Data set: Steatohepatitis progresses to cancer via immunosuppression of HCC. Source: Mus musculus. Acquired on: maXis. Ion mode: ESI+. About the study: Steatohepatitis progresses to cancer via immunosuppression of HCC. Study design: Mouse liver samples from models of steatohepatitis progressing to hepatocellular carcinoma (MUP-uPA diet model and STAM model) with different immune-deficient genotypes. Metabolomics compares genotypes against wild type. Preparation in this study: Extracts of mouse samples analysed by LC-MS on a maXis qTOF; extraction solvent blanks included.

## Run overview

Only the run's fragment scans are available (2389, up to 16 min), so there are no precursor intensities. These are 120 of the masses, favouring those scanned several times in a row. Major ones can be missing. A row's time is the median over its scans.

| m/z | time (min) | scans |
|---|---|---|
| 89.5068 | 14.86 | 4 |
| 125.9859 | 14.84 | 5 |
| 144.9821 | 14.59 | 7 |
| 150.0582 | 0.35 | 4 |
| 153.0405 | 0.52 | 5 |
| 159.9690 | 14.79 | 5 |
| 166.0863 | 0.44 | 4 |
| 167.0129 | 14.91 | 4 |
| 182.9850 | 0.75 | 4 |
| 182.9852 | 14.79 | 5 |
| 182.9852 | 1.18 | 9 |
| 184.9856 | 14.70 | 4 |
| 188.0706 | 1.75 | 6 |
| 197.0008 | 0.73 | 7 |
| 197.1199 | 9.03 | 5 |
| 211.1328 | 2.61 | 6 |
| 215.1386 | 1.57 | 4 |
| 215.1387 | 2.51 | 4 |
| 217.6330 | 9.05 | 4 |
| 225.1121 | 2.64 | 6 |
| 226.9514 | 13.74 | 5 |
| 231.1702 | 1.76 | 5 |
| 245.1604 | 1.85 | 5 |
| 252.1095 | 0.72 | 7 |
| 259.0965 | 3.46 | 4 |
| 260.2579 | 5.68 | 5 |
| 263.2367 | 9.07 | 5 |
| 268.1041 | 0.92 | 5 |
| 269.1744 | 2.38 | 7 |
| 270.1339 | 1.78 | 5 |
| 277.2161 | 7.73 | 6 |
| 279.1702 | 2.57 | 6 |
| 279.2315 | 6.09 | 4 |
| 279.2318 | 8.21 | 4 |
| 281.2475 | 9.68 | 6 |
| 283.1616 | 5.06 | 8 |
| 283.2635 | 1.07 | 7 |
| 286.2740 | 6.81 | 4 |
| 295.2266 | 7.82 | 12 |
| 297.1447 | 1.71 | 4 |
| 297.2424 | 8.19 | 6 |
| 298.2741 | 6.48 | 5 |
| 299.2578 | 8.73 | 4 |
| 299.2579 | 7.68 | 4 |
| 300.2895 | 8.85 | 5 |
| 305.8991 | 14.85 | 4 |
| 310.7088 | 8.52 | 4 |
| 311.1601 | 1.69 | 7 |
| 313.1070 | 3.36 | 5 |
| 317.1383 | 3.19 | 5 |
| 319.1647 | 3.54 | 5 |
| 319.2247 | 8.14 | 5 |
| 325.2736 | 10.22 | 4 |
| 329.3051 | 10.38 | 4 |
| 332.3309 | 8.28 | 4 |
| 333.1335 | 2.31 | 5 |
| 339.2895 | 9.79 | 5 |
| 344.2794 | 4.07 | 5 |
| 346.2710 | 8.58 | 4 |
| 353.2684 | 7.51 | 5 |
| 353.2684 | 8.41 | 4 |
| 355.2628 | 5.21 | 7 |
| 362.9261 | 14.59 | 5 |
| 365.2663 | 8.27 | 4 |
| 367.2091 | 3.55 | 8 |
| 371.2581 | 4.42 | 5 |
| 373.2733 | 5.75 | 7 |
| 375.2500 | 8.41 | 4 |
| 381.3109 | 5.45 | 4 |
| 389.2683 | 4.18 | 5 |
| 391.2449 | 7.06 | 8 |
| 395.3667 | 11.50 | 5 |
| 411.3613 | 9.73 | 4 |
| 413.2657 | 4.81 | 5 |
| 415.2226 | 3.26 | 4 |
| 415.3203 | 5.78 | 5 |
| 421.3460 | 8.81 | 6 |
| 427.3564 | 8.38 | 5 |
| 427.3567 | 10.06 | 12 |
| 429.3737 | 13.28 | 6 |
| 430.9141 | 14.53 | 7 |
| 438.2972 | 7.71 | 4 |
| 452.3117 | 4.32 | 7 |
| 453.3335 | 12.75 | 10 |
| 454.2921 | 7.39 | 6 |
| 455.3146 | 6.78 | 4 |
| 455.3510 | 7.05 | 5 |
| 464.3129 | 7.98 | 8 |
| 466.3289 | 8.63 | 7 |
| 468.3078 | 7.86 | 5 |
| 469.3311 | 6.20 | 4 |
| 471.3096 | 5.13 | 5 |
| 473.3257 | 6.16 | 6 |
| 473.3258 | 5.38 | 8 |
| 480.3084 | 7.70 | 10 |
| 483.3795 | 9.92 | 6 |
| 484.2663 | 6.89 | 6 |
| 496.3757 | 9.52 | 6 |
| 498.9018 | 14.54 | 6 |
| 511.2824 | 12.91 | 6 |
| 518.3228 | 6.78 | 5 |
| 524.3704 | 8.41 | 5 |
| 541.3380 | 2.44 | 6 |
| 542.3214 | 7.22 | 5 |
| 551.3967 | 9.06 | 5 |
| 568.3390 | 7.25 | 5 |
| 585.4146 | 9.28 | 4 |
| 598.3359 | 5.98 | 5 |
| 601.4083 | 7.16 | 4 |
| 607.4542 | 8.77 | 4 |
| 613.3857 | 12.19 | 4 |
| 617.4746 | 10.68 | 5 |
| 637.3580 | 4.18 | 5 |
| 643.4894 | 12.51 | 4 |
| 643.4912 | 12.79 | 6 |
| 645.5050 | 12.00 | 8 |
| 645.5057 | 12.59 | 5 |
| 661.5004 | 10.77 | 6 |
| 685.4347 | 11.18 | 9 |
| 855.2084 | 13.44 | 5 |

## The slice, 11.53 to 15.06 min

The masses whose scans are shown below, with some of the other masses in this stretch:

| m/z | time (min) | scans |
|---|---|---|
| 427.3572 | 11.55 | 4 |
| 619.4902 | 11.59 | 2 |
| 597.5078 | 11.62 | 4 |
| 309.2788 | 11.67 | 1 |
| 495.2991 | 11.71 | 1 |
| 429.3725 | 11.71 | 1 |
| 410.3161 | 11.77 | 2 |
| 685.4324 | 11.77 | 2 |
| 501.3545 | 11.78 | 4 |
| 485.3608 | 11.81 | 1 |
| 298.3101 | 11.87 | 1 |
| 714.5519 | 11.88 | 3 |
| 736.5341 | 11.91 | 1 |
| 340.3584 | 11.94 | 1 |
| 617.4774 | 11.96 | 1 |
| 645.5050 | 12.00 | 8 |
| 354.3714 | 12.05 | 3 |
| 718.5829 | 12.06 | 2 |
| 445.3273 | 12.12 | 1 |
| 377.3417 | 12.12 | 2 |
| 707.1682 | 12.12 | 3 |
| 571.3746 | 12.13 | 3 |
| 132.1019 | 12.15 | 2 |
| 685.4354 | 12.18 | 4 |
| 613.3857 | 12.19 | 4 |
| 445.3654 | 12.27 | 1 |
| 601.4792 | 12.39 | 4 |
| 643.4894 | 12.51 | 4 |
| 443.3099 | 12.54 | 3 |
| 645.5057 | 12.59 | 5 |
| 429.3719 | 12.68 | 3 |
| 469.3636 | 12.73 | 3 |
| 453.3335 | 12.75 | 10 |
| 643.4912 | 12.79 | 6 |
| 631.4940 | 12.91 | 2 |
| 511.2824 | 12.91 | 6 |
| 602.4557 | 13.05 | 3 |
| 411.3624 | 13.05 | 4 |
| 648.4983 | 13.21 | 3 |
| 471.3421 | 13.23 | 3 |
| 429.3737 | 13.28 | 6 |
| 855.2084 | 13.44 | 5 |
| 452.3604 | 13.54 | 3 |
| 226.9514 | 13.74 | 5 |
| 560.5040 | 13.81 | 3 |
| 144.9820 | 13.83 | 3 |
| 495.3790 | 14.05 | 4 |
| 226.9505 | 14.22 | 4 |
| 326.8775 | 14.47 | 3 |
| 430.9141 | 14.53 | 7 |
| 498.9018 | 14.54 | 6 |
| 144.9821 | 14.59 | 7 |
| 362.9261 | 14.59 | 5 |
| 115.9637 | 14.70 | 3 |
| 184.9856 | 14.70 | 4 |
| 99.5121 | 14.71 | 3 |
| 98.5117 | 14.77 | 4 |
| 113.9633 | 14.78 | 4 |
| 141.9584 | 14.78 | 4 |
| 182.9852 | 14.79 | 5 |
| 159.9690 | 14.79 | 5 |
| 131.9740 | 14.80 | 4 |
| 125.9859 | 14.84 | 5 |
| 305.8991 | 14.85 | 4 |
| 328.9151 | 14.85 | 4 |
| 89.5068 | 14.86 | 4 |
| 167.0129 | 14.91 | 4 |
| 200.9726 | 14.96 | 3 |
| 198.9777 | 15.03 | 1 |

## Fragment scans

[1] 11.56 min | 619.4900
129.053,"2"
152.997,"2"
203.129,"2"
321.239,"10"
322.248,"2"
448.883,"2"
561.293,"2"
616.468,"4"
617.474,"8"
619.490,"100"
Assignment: Tentative composition C38H67O6+. This scan alone may not settle the call.

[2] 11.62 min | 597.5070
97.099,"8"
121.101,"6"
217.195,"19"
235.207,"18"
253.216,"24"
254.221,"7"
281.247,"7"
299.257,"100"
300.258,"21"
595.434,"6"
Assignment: Tentative composition C36H69O6+. (p = 0.81).
Annotated peaks:
  121.101: C9H13+
  217.195: C16H25+
  235.207: C16H27O+
  253.216: C16H29O2+
  281.247: C18H33O2+
  299.257: C18H35O3+

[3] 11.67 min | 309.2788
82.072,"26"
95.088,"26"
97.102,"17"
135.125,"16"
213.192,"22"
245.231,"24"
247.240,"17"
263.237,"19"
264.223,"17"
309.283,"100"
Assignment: Neutral losses: C2H7N to 264.223, C2H6O to 263.237. By mass alone: 97.102 C7H13+.

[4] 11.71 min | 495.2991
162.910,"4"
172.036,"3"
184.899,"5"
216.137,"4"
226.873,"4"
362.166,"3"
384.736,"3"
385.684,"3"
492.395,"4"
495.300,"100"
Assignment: Composition C29H45NaO3P+; not identified further. Another ion of the same compound would help confirm this.

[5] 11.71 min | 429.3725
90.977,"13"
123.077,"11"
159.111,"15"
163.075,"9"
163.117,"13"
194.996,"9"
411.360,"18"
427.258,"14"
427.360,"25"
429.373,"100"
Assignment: Tentative composition C29H49O2+.

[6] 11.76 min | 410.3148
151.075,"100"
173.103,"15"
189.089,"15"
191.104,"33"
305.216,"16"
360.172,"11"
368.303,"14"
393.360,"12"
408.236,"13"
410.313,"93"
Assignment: Neutral losses: C2H2O to 368.303.

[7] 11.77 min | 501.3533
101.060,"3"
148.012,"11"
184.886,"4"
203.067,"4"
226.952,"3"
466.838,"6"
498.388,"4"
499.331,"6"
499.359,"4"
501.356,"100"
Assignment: Tentative composition C29H50NaO5+. Another ion of the same compound would help confirm this.

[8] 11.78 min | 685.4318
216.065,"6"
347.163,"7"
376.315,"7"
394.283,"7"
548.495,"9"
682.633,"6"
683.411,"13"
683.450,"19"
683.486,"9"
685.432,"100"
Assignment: Composition C42H63NaO4P+; not identified further. Another ion of the same compound would help confirm this.

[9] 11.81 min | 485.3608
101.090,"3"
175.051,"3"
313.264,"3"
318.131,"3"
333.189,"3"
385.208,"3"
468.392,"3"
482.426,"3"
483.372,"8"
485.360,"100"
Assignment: Tentative composition C31H49O4+. May be an in-source fragment.

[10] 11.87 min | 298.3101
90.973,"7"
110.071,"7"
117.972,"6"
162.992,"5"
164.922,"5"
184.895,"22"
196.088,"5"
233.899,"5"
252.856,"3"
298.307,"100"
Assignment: Tentative composition C19H40NO+.

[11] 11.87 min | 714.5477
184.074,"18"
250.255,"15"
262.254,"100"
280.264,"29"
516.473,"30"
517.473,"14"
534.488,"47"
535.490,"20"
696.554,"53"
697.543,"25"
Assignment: Likely the lipid HexCer 34:2;O3 (C40H75NO9, [M+H]+). (p = 0.75).
Annotated peaks:
  250.255: C17H32N+
  262.254: C18H32N+
  280.264: C18H34NO+
  516.473: C34H62NO2+
  517.473: C38H61+
  534.488: C34H64NO3+

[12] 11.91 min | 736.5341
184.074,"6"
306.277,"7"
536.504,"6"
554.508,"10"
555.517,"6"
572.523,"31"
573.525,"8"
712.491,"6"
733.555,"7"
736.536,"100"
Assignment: Appears at about the same time as scan 11, and together they fit one molecule, C40H75NO9, as [M+H]+ there and [M+Na]+ here. Tentatively the lipid HexCer 34:2;O3 (C40H75NO9, [M+Na]+). Another ion of the same compound would help confirm this. (p = 0.66).
Annotated peaks:
  554.508: C34H68NO4+
  572.523: C34H70NO5+
  736.536: C40H75NNaO9+ precursor

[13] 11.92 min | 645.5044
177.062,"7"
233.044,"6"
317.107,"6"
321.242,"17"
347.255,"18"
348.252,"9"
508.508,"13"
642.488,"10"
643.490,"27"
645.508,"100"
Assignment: Tentative composition C38H70NaO6+. This scan alone may not settle the call.

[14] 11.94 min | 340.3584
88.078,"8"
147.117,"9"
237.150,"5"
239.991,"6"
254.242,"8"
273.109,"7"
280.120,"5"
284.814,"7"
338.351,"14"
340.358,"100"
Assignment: Tentative composition C22H46NO+. This scan alone may not settle the call.

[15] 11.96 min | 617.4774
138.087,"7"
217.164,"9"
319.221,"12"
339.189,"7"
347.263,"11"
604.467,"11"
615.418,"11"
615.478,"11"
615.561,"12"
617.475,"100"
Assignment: Tentative composition C38H65O6+. This scan alone may not settle the call.

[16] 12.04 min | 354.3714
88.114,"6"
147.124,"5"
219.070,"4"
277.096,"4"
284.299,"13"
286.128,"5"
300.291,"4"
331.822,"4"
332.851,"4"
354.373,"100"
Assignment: Tentative composition C23H48NO+. This scan alone may not settle the call.

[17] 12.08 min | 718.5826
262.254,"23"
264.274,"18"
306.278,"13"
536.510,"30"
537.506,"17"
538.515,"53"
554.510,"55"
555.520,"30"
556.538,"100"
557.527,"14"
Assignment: Tentatively the lipid HexCer 34:0;O3 (C40H79NO9, [M+H]+). (p = 0.58).
Annotated peaks:
  262.254: C18H32N+
  306.278: C20H36NO+
  537.506: C38H65O+
  538.515: C34H68NO3+
  554.510: C34H68NO4+
  557.527: C38H69O2+

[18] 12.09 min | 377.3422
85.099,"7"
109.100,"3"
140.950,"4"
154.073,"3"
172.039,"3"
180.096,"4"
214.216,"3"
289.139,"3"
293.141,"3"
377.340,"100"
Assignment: Tentative composition C25H45O2+. This scan alone may not settle the call.

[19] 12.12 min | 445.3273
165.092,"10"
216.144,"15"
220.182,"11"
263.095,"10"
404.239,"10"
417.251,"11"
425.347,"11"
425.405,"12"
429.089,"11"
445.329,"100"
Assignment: No confident match or formula.

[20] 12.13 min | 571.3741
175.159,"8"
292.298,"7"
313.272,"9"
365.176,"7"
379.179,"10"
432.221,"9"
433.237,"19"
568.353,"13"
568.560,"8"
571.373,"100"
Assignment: Tentative composition C38H51O4+. This scan alone may not settle the call.

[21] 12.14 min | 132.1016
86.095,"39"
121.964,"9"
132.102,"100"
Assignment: Tentatively Leucine, CC(C)CC(N)C(=O)O or a related isomer (C6H13NO2, [M+H]+). (p = 0.67). Class: Carboxylic acids and derivatives. This scan alone may not settle the call.
Annotated peaks:
  86.095: C5H12N+
  132.102: C6H14NO2+ precursor

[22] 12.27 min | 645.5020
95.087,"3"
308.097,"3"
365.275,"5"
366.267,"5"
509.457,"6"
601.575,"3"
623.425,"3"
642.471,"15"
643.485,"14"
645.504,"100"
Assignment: Tentative composition C40H69O6+. This scan alone may not settle the call.

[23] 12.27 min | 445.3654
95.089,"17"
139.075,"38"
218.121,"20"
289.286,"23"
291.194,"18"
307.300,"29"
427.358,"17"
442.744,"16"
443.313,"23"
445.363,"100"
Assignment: Composition C29H49O3+; not identified further. This scan alone may not settle the call.

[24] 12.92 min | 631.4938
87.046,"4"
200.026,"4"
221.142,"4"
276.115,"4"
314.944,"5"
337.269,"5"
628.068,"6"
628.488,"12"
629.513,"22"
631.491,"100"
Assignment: By mass alone: 87.046 C4H7O2+.

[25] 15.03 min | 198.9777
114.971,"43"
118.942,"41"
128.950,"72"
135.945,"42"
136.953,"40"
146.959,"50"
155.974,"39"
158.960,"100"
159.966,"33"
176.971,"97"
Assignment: Likely inorganic or metal-containing ion. (p = 0.80)

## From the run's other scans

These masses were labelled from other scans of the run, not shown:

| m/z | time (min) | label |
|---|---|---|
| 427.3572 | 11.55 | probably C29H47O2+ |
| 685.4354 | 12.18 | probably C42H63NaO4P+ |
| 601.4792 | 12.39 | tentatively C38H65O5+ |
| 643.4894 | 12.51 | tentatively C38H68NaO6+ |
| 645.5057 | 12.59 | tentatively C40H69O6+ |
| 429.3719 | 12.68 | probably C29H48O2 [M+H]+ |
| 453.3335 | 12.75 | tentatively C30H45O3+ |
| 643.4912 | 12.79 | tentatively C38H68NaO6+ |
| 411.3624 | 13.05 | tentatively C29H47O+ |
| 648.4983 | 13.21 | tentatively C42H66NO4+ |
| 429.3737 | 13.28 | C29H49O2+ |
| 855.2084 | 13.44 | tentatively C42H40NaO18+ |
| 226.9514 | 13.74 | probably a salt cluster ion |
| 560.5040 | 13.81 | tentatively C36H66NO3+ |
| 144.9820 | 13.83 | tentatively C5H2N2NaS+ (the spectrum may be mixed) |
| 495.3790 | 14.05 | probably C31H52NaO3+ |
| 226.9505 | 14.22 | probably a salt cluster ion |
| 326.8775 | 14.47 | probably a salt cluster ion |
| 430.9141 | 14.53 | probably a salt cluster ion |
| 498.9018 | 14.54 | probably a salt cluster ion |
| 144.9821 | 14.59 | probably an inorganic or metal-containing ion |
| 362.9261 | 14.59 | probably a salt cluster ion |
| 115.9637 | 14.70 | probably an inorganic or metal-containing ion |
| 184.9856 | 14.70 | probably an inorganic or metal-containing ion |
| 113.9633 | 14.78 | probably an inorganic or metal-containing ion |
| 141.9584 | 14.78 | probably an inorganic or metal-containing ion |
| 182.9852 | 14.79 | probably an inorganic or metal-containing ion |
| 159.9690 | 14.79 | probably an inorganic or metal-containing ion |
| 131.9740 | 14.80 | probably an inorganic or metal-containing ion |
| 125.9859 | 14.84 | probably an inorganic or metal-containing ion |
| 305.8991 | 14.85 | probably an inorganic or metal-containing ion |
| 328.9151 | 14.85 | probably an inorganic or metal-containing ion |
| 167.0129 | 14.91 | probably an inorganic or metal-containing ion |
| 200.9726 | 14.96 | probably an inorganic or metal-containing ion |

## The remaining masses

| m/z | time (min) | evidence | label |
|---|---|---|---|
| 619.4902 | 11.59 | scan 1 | tentatively C38H67O6+ |
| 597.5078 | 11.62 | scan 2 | tentatively C36H69O6+ |
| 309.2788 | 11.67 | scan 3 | no label |
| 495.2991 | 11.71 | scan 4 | probably C29H45NaO3P+ |
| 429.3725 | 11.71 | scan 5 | tentatively C29H49O2+ |
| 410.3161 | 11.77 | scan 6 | no label |
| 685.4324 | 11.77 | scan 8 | probably C42H63NaO4P+ |
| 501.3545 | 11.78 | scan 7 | tentatively C29H50NaO5+ |
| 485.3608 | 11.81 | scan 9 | tentatively C31H49O4+ |
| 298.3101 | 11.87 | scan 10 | tentatively C19H40NO+ |
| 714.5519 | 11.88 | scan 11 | likely HexCer 34:2;O3, C40H75NO9 [M+H]+ |
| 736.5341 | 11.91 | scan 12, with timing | probably [M+Na]+ of the molecule that gives 714.5519 (likely HexCer 34:2;O3) |
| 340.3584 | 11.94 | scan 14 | tentatively C22H46NO+ |
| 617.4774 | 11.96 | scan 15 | tentatively C38H65O6+ |
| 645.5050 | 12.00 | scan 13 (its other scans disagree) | tentatively C38H70NaO6+ |
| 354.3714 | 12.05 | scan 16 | tentatively C23H48NO+ |
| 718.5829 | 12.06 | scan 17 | tentatively HexCer 34:0;O3, C40H79NO9 [M+H]+ |
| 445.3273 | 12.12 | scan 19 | no label |
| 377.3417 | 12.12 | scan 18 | tentatively C25H45O2+ |
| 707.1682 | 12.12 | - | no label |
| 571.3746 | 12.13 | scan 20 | tentatively C38H51O4+ |
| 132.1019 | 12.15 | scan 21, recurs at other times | tentatively Leucine or an isomer, C6H13NO2 [M+H]+ (perhaps background, or a peak's tail) |
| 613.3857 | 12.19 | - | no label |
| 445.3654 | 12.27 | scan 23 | probably C29H49O3+ |
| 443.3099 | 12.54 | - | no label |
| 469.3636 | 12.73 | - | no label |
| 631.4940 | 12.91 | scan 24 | no label |
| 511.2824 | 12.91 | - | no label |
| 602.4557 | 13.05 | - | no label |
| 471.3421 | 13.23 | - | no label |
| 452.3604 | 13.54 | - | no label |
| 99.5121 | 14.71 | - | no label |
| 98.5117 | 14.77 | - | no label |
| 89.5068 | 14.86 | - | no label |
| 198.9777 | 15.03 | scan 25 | probably an inorganic or metal-containing ion |

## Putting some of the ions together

- At 11.88 min, 2 masses probably come from one molecule, likely HexCer 34:2;O3 (C40H75NO9): 714.5519 [M+H]+ and 736.5341 [M+Na]+.